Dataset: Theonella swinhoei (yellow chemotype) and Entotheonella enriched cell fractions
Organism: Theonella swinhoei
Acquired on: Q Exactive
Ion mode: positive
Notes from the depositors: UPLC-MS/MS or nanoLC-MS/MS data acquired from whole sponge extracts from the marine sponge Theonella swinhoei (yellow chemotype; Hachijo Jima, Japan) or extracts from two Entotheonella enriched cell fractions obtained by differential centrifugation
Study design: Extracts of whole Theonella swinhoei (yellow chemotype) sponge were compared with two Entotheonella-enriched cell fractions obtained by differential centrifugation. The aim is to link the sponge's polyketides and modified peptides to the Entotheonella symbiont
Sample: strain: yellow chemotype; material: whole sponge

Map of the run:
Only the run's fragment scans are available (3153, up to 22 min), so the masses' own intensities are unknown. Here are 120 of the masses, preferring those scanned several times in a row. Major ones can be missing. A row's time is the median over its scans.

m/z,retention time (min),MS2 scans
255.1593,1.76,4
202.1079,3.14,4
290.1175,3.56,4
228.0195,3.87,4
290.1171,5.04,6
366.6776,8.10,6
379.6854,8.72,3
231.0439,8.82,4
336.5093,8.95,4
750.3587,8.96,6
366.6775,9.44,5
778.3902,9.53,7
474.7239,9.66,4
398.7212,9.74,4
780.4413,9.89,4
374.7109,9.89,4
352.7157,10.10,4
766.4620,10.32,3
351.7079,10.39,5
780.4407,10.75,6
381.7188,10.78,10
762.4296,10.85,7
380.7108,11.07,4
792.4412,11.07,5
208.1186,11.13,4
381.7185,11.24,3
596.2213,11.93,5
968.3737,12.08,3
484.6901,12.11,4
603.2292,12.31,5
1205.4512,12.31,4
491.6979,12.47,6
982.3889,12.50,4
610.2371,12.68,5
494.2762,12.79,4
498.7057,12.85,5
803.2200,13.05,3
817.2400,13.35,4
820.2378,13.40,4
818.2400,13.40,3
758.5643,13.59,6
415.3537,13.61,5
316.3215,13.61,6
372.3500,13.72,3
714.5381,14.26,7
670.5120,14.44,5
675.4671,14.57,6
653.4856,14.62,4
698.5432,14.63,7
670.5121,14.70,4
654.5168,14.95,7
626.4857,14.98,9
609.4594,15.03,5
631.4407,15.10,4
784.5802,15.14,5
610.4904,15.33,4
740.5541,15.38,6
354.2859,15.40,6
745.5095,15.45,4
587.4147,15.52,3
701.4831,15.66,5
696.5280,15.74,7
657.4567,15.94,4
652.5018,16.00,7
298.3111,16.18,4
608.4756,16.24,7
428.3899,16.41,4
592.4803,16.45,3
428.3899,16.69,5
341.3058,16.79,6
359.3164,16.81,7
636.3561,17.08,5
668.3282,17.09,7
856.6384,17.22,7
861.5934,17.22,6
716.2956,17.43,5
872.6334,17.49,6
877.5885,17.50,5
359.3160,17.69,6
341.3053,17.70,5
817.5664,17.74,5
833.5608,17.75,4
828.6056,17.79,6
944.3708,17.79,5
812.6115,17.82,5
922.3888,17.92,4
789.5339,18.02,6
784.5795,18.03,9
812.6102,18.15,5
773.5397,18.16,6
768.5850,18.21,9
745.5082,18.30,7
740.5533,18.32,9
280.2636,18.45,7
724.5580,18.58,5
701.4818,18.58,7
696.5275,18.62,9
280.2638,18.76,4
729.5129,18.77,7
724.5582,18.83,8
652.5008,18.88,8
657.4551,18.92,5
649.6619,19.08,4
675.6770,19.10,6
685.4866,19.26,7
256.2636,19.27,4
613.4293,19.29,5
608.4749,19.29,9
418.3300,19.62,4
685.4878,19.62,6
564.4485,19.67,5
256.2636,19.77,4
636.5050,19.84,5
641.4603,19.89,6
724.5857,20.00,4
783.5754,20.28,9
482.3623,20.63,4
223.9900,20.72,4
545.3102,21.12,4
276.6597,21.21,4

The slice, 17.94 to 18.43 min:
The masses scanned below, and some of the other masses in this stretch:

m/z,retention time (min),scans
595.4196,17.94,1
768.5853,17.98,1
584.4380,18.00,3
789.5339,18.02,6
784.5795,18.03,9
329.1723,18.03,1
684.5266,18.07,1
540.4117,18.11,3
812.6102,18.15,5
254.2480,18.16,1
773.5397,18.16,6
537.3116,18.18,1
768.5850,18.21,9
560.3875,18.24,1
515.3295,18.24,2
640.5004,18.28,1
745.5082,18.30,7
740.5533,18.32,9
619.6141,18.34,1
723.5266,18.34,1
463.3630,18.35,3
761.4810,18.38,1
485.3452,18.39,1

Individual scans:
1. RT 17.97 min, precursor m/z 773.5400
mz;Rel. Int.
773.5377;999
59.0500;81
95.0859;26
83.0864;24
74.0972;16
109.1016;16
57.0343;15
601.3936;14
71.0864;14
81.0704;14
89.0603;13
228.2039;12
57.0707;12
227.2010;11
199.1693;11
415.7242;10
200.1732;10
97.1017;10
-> [M+Na]+ of C40H78O12; a weak lead is CCCCCCCCCCCC(=O)OCCOCCOCCOCCOCCOCCOCCOCCOCCOC(=O)CCCCCCCCC or something close to it. Estimated probability 0.52. Likely class: Glycerolipids. Another ion of the same compound would help confirm this.
Fragment ions: 773.5377 C40H78NaO12+ (precursor); 601.3936 C30H58NaO10+; 227.2010 C14H27O2+; 199.1693 C12H23O2+; 109.1016 C8H13+; 97.1017 C7H13+; 95.0859 C7H11+; 89.0603 C4H9O2+; 83.0864 C6H11+; 81.0704 C6H9+; 71.0864 C5H11+; 59.0500 C3H7O+; 57.0707 C4H9+; 57.0343 C3H5O+

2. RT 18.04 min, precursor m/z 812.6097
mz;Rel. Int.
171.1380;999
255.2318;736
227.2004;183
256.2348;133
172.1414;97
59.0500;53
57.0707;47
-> Ion C42H86NO13+, likely [M+NH4]+ of C42H82O13; structure open. Estimated probability 0.94.
Fragment ions: 255.2318 C16H31O2+; 227.2004 C14H27O2+; 171.1380 C10H19O2+; 59.0500 C3H7O+; 57.0707 C4H9+
Structure candidates for C42H82O13 [M+NH4]+, most likely first: 0.32 CCCCCCCCCCCC(=O)OCCOCCOCCOCCOCCOCCOCCOCCOCCOCCOC(=O)CCCCCCCCC; 0.09 CCCCCCCCCCCCCC(=O)OCCOCCOCCOCCOCCOCCOCCOCCOCCOCCOC(=O)CCCCCCC (in silico); 0.59 other

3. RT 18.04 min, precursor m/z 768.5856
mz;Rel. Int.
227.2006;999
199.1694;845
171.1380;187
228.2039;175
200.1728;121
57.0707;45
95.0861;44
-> Comes out with scan 1, and the two masses fit one molecule, C40H78O12, as [M+Na]+ there and [M+NH4]+ here. The ion is then C40H82NO12+.
Fragment ions: 227.2006 C14H27O2+; 199.1694 C12H23O2+; 171.1380 C10H19O2+; 95.0861 C7H11+; 57.0707 C4H9+
Structure candidates for C40H78O12 [M+NH4]+, most likely first: 0.44 CCCCCCCCCCCC(=O)OCCOCCOCCOCCOCCOCCOCCOCCOCCOC(=O)CCCCCCCCC; 0.08 CCCCCCCCCCCCCC(=O)OCCOCCOCCOCCOCCOCCOCCOCCOCCOC(=O)CCCCCCC (in silico); 0.48 other

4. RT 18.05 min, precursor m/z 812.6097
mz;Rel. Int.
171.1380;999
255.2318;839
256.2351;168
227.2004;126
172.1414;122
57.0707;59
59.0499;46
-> Ion C42H86NO13+, likely [M+NH4]+ of C42H82O13; structure open. Estimated probability 0.94.
Fragment ions: 255.2318 C16H31O2+; 227.2004 C14H27O2+; 171.1380 C10H19O2+; 59.0499 C3H7O+; 57.0707 C4H9+
Structure candidates for C42H82O13 [M+NH4]+, most likely first: 0.32 CCCCCCCCCCCC(=O)OCCOCCOCCOCCOCCOCCOCCOCCOCCOCCOC(=O)CCCCCCCCC; 0.09 CCCCCCCCCCCCCC(=O)OCCOCCOCCOCCOCCOCCOCCOCCOCCOCCOC(=O)CCCCCCC (in silico); 0.59 other

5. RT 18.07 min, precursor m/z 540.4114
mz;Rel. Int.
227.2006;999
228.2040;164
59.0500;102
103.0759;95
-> [M+NH4]+ of C27H54O9; a weak lead is CCCCCCCCCCCC(=O)OCCOCCOCCOCCOCCOCCOCCOC or something close to it. Estimated probability 0.50. Likely class: Fatty Acyls.
Fragment ions: 227.2006 C14H27O2+; 103.0759 C5H11O2+; 59.0500 C3H7O+

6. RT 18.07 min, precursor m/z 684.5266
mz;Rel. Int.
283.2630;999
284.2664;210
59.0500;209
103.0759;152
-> [M+NH4]+ of C35H70O11; a weak lead is CCCCCCCCCCCCCCCC(=O)OCCOCCOCCOCCOCCOCCOCCOCCOCCOC or something close to it. Estimated probability 0.65.
Fragment ions: 283.2630 C18H35O2+; 103.0759 C5H11O2+; 59.0500 C3H7O+

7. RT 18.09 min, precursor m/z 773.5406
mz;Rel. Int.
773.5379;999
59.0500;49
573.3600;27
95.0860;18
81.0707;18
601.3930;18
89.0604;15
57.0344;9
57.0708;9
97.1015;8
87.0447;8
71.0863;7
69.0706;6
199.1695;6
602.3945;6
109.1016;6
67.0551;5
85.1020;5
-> [M+Na]+ of C40H78O12; a weak lead is CCCCCCCCCCCC(=O)OCCOCCOCCOCCOCCOCCOCCOCCOCCOC(=O)CCCCCCCCC or something close to it. Estimated probability 0.52. Likely class: Glycerolipids. Another ion of the same compound would help confirm this.
Fragment ions: 773.5379 C40H78NaO12+ (precursor); 601.3930 C30H58NaO10+; 199.1695 C12H23O2+; 109.1016 C8H13+; 97.1015 C7H13+; 95.0860 C7H11+; 89.0604 C4H9O2+; 87.0447 C4H7O2+; 85.1020 C6H13+; 81.0707 C6H9+; 71.0863 C5H11+; 69.0706 C5H9+; 67.0551 C5H7+; 59.0500 C3H7O+; 57.0708 C4H9+; 57.0344 C3H5O+

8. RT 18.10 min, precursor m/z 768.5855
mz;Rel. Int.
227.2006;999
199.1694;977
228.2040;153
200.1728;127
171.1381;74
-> Appears at about the same time as scan 1, and together they fit one molecule, C40H78O12, as [M+Na]+ there and [M+NH4]+ here. [M+NH4]+ of C40H78O12; probably CCCCCCCCCCCC(=O)OCCOCCOCCOCCOCCOCCOCCOCCOCCOC(=O)CCCCCCCCC or a near isomer. Estimated probability 0.79. Likely class: Glycerolipids.
Fragment ions: 227.2006 C14H27O2+; 199.1694 C12H23O2+; 171.1381 C10H19O2+

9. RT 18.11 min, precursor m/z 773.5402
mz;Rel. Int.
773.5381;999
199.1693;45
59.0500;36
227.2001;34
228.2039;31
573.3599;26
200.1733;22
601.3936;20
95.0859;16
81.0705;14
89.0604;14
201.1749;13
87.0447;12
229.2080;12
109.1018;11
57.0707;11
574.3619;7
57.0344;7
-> Appears at about the same time as scan 8, and the two masses fit one molecule, C40H78O12, as [M+NH4]+ there and [M+Na]+ here. [M+Na]+ of C40H78O12; a weak lead is CCCCCCCCCCCC(=O)OCCOCCOCCOCCOCCOCCOCCOCCOCCOC(=O)CCCCCCCCC or something close to it. Estimated probability 0.52. Likely class: Glycerolipids. Another ion of the same compound would help confirm this.
Fragment ions: 773.5381 C40H78NaO12+ (precursor); 601.3936 C30H58NaO10+; 199.1693 C12H23O2+; 109.1018 C8H13+; 95.0859 C7H11+; 89.0604 C4H9O2+; 87.0447 C4H7O2+; 81.0705 C6H9+; 59.0500 C3H7O+; 57.0707 C4H9+; 57.0344 C3H5O+

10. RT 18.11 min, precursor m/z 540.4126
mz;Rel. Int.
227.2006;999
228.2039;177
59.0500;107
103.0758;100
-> [M+NH4]+ of C27H54O9; a weak lead is CCCCCCCCCCCC(=O)OCCOCCOCCOCCOCCOCCOCCOC or something close to it. Estimated probability 0.50. Likely class: Fatty Acyls.
Fragment ions: 227.2006 C14H27O2+; 103.0758 C5H11O2+; 59.0500 C3H7O+

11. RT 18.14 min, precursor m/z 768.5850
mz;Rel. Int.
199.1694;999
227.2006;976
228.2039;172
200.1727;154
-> Appears at about the same time as scan 1, and the two masses fit one molecule, C40H78O12, as [M+Na]+ there and [M+NH4]+ here. [M+NH4]+ of C40H78O12; probably CCCCCCCCCCCC(=O)OCCOCCOCCOCCOCCOCCOCCOCCOCCOC(=O)CCCCCCCCC or a near isomer. Estimated probability 0.78. Likely class: Glycerolipids.
Fragment ions: 227.2006 C14H27O2+; 199.1694 C12H23O2+

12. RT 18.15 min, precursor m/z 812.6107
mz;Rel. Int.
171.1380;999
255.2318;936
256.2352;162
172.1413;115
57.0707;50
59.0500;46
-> Ion C42H86NO13+, likely [M+NH4]+ of C42H82O13; structure open. Estimated probability 0.88.
Fragment ions: 255.2318 C16H31O2+; 171.1380 C10H19O2+; 59.0500 C3H7O+; 57.0707 C4H9+
Structure candidates for C42H82O13 [M+NH4]+, most likely first: 0.32 CCCCCCCCCCCC(=O)OCCOCCOCCOCCOCCOCCOCCOCCOCCOCCOC(=O)CCCCCCCCC; 0.09 CCCCCCCCCCCCCC(=O)OCCOCCOCCOCCOCCOCCOCCOCCOCCOCCOC(=O)CCCCCCC (in silico); 0.59 other

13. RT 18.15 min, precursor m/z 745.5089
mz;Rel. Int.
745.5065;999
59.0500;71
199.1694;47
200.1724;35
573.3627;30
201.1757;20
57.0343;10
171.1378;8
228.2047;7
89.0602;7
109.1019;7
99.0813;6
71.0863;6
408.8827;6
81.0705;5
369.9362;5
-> [M+Na]+ of C38H74O12; a weak lead is CCCCCCCCCCCC(=O)OCCOCCOCCOCCOCCOCCOCCOCCOCCOC(=O)CCCCCCC or something close to it. Another ion of the same compound would help confirm this. Estimated probability 0.68.
Fragment ions: 745.5065 C38H74NaO12+ (precursor); 573.3627 C28H54NaO10+; 199.1694 C12H23O2+; 171.1378 C10H19O2+; 109.1019 C8H13+; 99.0813 C6H11O+; 89.0602 C4H9O2+; 81.0705 C6H9+; 71.0863 C5H11+; 59.0500 C3H7O+; 57.0343 C3H5O+

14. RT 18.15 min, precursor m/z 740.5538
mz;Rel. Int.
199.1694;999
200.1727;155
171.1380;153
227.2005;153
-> Appears at about the same time as scan 13, and the two masses fit one molecule, C38H74O12, as [M+Na]+ there and [M+NH4]+ here. [M+NH4]+ of C38H74O12; a weak lead is CCCCCCCCCCCC(=O)OCCOCCOCCOCCOCCOCCOCCOCCOCCOC(=O)CCCCCCC or something close to it. A better scan would help confirm this. Estimated probability 0.63.
Fragment ions: 227.2005 C14H27O2+; 199.1694 C12H23O2+; 171.1380 C10H19O2+

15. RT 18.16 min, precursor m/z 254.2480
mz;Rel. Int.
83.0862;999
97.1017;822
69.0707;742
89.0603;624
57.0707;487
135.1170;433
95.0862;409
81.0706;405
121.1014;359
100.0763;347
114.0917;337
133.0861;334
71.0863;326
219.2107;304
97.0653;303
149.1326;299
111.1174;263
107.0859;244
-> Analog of FA 18:1 amide; mass difference -28.0313, -C2H4. Formula C16H31NO, [M+H]+. Probably C2H4 fewer (chain two carbons shorter); the site is not known. Treat the relationship as a lead only.
Fragment ions: 219.2107 C16H27+; 135.1170 C10H15+; 121.1014 C9H13+; 114.0917 C6H12NO+; 111.1174 C8H15+; 107.0859 C8H11+; 100.0763 C5H10NO+; 97.1017 C7H13+; 97.0653 C6H9O+; 95.0862 C7H11+; 83.0862 C6H11+; 81.0706 C6H9+; 71.0863 C5H11+; 69.0707 C5H9+; 57.0707 C4H9+

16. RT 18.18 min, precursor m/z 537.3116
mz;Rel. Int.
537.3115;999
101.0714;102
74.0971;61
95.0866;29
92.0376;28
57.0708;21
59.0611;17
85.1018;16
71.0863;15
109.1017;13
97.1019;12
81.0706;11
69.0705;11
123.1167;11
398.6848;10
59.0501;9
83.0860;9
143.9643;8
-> Ion formula probably C31H47NaO4P+. Another ion of the same compound would help confirm this.

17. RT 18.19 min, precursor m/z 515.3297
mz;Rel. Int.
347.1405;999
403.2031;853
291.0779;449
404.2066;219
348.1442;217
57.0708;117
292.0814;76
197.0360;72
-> Ion C31H48O4P+, likely [M+H]+ of C31H47O4P; structure open. Estimated probability 0.88.
Fragment ions: 403.2031 C23H32O4P+; 347.1405 C19H24O4P+; 291.0779 C15H16O4P+; 197.0360 C9H10O3P+; 57.0708 C4H9+
Structure candidates for C31H47O4P [M+H]+, most likely first: 0.06 CC(=O)CP(=O)(Oc1ccc(C(C)(C)C)cc1C(C)(C)C)Oc1ccc(C(C)(C)C)cc1C(C)(C)C (in silico); 0.06 CC(C)(C)c1cc2c(c(C(C)(C)C)c1)OP(=O)(O)Oc1c(cc(C(C)(C)C)cc1C(C)(C)C)CCC2; 0.88 other

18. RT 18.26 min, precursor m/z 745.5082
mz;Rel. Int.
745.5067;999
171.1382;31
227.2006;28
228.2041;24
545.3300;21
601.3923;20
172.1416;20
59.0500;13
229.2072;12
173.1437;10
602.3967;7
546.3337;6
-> [M+Na]+ of C38H74O12; a weak lead is CCCCCCCCCCCC(=O)OCCOCCOCCOCCOCCOCCOCCOCCOCCOC(=O)CCCCCCC or something close to it. Another ion of the same compound would help confirm this. Estimated probability 0.69.
Fragment ions: 745.5067 C38H74NaO12+ (precursor); 601.3923 C30H58NaO10+; 545.3300 C26H50NaO10+; 227.2006 C14H27O2+; 171.1382 C10H19O2+; 59.0500 C3H7O+

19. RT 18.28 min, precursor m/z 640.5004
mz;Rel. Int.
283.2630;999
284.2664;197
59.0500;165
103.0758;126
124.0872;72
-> [M+NH4]+ of C33H66O10; a weak lead is CCCCCCCCCCCCCCCC(=O)OCCOCCOCCOCCOCCOCCOCCOCCOC or something close to it. Estimated probability 0.63.
Fragment ions: 283.2630 C18H35O2+; 103.0758 C5H11O2+; 59.0500 C3H7O+

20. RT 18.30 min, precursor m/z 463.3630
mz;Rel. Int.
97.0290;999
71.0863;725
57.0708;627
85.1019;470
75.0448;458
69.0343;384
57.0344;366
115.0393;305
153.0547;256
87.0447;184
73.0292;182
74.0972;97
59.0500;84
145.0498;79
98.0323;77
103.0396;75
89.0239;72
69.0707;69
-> Ion C25H51O7+, likely [M+H]+ of C25H50O7; structure open. Estimated probability 0.95.
Fragment ions: 153.0547 C8H9O3+; 145.0498 C6H9O4+; 115.0393 C5H7O3+; 103.0396 C4H7O3+; 97.0290 C5H5O2+; 89.0239 C3H5O3+; 87.0447 C4H7O2+; 85.1019 C6H13+; 75.0448 C3H7O2+; 73.0292 C3H5O2+; 71.0863 C5H11+; 69.0707 C5H9+; 69.0343 C4H5O+; 59.0500 C3H7O+; 57.0708 C4H9+; 57.0344 C3H5O+
Structure candidates for C25H50O7 [M+H]+, most likely first: 0.20 sacrotride A, CCCCCCC(C)CCCCCCCCCOCC(O)COC1C(O)C(O)C(O)C1O; 0.09 CC(C)CCCCCCCCCCCCCCOCC(O)COC1C(O)C(O)C(O)C1O; 0.03 CCCCCCCCCCCCCCCCCOCC(O)COC1C(O)C(O)C(O)C1O (in silico); 0.68 other

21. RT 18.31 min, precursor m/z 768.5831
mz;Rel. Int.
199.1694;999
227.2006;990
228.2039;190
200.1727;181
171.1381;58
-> This mass peaks at the same time as that of scan 1, and the two masses fit one molecule, C40H78O12, as [M+Na]+ there and [M+NH4]+ here. The ion is then C40H82NO12+.
Fragment ions: 227.2006 C14H27O2+; 199.1694 C12H23O2+; 171.1381 C10H19O2+
Structure candidates for C40H78O12 [M+NH4]+, most likely first: 0.44 CCCCCCCCCCCC(=O)OCCOCCOCCOCCOCCOCCOCCOCCOCCOC(=O)CCCCCCCCC; 0.08 CCCCCCCCCCCCCC(=O)OCCOCCOCCOCCOCCOCCOCCOCCOCCOC(=O)CCCCCCC (in silico); 0.48 other

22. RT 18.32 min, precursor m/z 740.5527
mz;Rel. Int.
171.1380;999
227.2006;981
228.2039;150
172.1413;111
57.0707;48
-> Elutes with scan 13, and together they fit one molecule, C38H74O12, as [M+Na]+ there and [M+NH4]+ here. [M+NH4]+ of C38H74O12; probably CCCCCCCCCCCC(=O)OCCOCCOCCOCCOCCOCCOCCOCCOCCOC(=O)CCCCCCC or a near isomer. Estimated probability 0.72. Likely class: Glycerolipids.
Fragment ions: 227.2006 C14H27O2+; 171.1380 C10H19O2+; 57.0707 C4H9+

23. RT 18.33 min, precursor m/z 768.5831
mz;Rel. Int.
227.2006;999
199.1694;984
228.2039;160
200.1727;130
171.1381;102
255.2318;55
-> This mass peaks at the same time as that of scan 1, and together they fit one molecule, C40H78O12, as [M+Na]+ there and [M+NH4]+ here. The ion is then C40H82NO12+.
Fragment ions: 255.2318 C16H31O2+; 227.2006 C14H27O2+; 199.1694 C12H23O2+; 171.1381 C10H19O2+
Structure candidates for C40H78O12 [M+NH4]+, most likely first: 0.44 CCCCCCCCCCCC(=O)OCCOCCOCCOCCOCCOCCOCCOCCOCCOC(=O)CCCCCCCCC; 0.08 CCCCCCCCCCCCCC(=O)OCCOCCOCCOCCOCCOCCOCCOCCOCCOC(=O)CCCCCCC (in silico); 0.48 other

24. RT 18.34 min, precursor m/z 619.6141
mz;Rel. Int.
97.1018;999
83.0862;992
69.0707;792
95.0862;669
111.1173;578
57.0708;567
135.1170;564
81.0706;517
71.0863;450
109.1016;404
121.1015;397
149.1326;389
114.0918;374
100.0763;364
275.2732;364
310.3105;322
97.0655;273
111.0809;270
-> The ion is C40H79N2O2+. Estimated probability 0.95.
Fragment ions: 310.3105 C20H40NO+; 275.2732 C20H35+; 149.1326 C11H17+; 135.1170 C10H15+; 121.1015 C9H13+; 114.0918 C6H12NO+; 111.1173 C8H15+; 111.0809 C7H11O+; 109.1016 C8H13+; 100.0763 C5H10NO+; 97.1018 C7H13+; 97.0655 C6H9O+; 95.0862 C7H11+; 83.0862 C6H11+; 81.0706 C6H9+; 71.0863 C5H11+; 69.0707 C5H9+; 57.0708 C4H9+

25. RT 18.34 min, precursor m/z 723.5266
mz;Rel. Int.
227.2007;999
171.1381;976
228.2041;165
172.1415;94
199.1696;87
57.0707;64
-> Comes out with scan 22, and the two masses fit one molecule, C38H74O12, as [M+NH4]+ there and [M+H]+ here. The ion is then C38H75O12+.
Fragment ions: 227.2007 C14H27O2+; 199.1696 C12H23O2+; 171.1381 C10H19O2+; 57.0707 C4H9+

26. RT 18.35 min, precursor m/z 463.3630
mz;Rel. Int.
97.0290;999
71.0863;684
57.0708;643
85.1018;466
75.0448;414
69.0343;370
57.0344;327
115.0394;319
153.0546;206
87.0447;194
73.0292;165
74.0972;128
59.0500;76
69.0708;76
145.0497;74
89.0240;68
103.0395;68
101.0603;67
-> Ion C25H51O7+, likely [M+H]+ of C25H50O7; structure open. Estimated probability 0.95.
Fragment ions: 153.0546 C8H9O3+; 145.0497 C6H9O4+; 115.0394 C5H7O3+; 103.0395 C4H7O3+; 101.0603 C5H9O2+; 97.0290 C5H5O2+; 89.0240 C3H5O3+; 87.0447 C4H7O2+; 85.1018 C6H13+; 75.0448 C3H7O2+; 73.0292 C3H5O2+; 71.0863 C5H11+; 69.0708 C5H9+; 69.0343 C4H5O+; 59.0500 C3H7O+; 57.0708 C4H9+; 57.0344 C3H5O+
Structure candidates for C25H50O7 [M+H]+, most likely first: 0.20 sacrotride A, CCCCCCC(C)CCCCCCCCCOCC(O)COC1C(O)C(O)C(O)C1O; 0.09 CC(C)CCCCCCCCCCCCCCOCC(O)COC1C(O)C(O)C(O)C1O; 0.03 CCCCCCCCCCCCCCCCCOCC(O)COC1C(O)C(O)C(O)C1O (in silico); 0.68 other

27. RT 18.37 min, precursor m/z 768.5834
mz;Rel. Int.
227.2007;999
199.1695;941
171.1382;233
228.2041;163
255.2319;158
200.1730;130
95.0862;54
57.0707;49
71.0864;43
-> This mass peaks at the same time as that of scan 1, and the two masses fit one molecule, C40H78O12, as [M+Na]+ there and [M+NH4]+ here. So this ion is probably C40H82NO12+.
Fragment ions: 255.2319 C16H31O2+; 227.2007 C14H27O2+; 199.1695 C12H23O2+; 171.1382 C10H19O2+; 95.0862 C7H11+; 71.0864 C5H11+; 57.0707 C4H9+
Structure candidates for C40H78O12 [M+NH4]+, most likely first: 0.44 CCCCCCCCCCCC(=O)OCCOCCOCCOCCOCCOCCOCCOCCOCCOC(=O)CCCCCCCCC; 0.08 CCCCCCCCCCCCCC(=O)OCCOCCOCCOCCOCCOCCOCCOCCOCCOC(=O)CCCCCCC (in silico); 0.48 other

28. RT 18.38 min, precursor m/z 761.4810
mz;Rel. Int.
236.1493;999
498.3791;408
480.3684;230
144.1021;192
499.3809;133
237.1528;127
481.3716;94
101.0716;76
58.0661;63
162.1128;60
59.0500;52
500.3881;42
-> Appears at about the same time as scan 22, and together they fit one molecule, C38H74O12, as [M+NH4]+ there and [M+K]+ here. So this ion is probably C38H74KO12+.

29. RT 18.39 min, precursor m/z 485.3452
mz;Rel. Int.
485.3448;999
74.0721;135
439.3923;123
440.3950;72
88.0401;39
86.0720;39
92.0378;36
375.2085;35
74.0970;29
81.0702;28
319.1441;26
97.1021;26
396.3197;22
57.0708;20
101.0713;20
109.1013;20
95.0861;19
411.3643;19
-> Appears at about the same time as scan 20, and the two masses fit one molecule, C25H50O7, as [M+H]+ there and [M+Na]+ here. The ion is then C25H50NaO7+.

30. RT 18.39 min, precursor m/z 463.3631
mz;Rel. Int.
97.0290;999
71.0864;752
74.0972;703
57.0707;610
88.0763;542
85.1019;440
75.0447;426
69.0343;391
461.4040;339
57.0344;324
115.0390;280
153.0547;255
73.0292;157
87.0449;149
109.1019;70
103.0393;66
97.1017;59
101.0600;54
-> Ion C25H51O7+, likely [M+H]+ of C25H50O7; structure open. Estimated probability 0.91.
Fragment ions: 153.0547 C8H9O3+; 115.0390 C5H7O3+; 109.1019 C8H13+; 103.0393 C4H7O3+; 101.0600 C5H9O2+; 97.1017 C7H13+; 97.0290 C5H5O2+; 87.0449 C4H7O2+; 85.1019 C6H13+; 75.0447 C3H7O2+; 73.0292 C3H5O2+; 71.0864 C5H11+; 69.0343 C4H5O+; 57.0707 C4H9+; 57.0344 C3H5O+
Structure candidates for C25H50O7 [M+H]+, most likely first: 0.20 sacrotride A, CCCCCCC(C)CCCCCCCCCOCC(O)COC1C(O)C(O)C(O)C1O; 0.09 CC(C)CCCCCCCCCCCCCCOCC(O)COC1C(O)C(O)C(O)C1O; 0.03 CCCCCCCCCCCCCCCCCOCC(O)COC1C(O)C(O)C(O)C1O (in silico); 0.68 other

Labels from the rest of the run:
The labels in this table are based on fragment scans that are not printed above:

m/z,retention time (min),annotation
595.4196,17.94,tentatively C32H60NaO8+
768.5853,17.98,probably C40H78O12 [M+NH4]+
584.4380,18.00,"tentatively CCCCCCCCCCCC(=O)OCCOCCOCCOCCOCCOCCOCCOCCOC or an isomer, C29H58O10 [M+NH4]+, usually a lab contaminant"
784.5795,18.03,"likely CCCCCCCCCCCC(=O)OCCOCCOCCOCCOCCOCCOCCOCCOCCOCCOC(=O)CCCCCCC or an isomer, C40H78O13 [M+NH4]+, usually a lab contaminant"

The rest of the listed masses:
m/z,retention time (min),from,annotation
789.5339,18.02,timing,"probably [M+Na]+ of the molecule that gives 784.5795 (C40H78O13), usually a lab contaminant"
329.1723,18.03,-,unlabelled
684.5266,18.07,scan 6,"tentatively CCCCCCCCCCCCCCCC(=O)OCCOCCOCCOCCOCCOCCOCCOCCOCCOC or an isomer, C35H70O11 [M+NH4]+, usually a lab contaminant"
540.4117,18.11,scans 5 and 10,"tentatively CCCCCCCCCCCC(=O)OCCOCCOCCOCCOCCOCCOCCOC or an isomer, C27H54O9 [M+NH4]+, usually a lab contaminant"
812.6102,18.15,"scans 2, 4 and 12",probably C42H82O13 [M+NH4]+
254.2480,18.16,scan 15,probably C16H31NO [M+H]+
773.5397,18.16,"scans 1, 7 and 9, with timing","probably [M+Na]+ of the molecule that gives 768.5850 (C40H78O12), usually a lab contaminant"
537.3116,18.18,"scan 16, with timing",probably [M+Na]+ of the molecule that gives 515.3295 (C31H47O4P)
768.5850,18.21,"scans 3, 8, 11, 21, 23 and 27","likely CCCCCCCCCCCC(=O)OCCOCCOCCOCCOCCOCCOCCOCCOCCOC(=O)CCCCCCCCC or an isomer, C40H78O12 [M+NH4]+, usually a lab contaminant"
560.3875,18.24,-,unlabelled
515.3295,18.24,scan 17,probably C31H47O4P [M+H]+
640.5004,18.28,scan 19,"tentatively CCCCCCCCCCCCCCCC(=O)OCCOCCOCCOCCOCCOCCOCCOCCOC or an isomer, C33H66O10 [M+NH4]+, usually a lab contaminant"
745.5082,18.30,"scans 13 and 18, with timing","probably [M+Na]+ of the molecule that gives 740.5533 (C38H74O12), usually a lab contaminant"
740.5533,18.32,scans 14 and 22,"likely CCCCCCCCCCCC(=O)OCCOCCOCCOCCOCCOCCOCCOCCOCCOC(=O)CCCCCCC or an isomer, C38H74O12 [M+NH4]+, usually a lab contaminant"
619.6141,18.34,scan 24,C40H79N2O2+
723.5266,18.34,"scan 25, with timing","probably [M+H]+ of the molecule that gives 740.5533 (C38H74O12), usually a lab contaminant"
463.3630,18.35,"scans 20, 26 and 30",probably C25H50O7 [M+H]+
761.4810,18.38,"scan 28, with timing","probably [M+K]+ of the molecule that gives 740.5533 (C38H74O12), usually a lab contaminant"
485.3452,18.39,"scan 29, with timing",probably [M+Na]+ of the molecule that gives 463.3630 (C25H50O7)

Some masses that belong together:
- At 18.03 min, 2 masses probably come from one molecule, likely CCCCCCCCCCCC(=O)OCCOCCOCCOCCOCCOCCOCCOCCOCCOCCOC(=O)CCCCCCC or an isomer (C40H78O13), usually a lab contaminant: 784.5795 [M+NH4]+ and 789.5339 [M+Na]+.
- At 18.21 min, 2 masses probably come from one molecule, likely CCCCCCCCCCCC(=O)OCCOCCOCCOCCOCCOCCOCCOCCOCCOC(=O)CCCCCCCCC or an isomer (C40H78O12), usually a lab contaminant: 768.5850 [M+NH4]+ and 773.5397 [M+Na]+.
- At 18.24 min, 2 masses probably come from one molecule, C31H47O4P: 515.3295 [M+H]+ and 537.3116 [M+Na]+.
- At 18.32 min, 4 masses probably come from one molecule, likely CCCCCCCCCCCC(=O)OCCOCCOCCOCCOCCOCCOCCOCCOCCOC(=O)CCCCCCC or an isomer (C38H74O12), usually a lab contaminant: 740.5533 [M+NH4]+, 723.5266 [M+H]+, 745.5082 [M+Na]+ and 761.4810 [M+K]+.
- At 18.35 min, 2 masses probably come from one molecule, C25H50O7: 463.3630 [M+H]+ and 485.3452 [M+Na]+.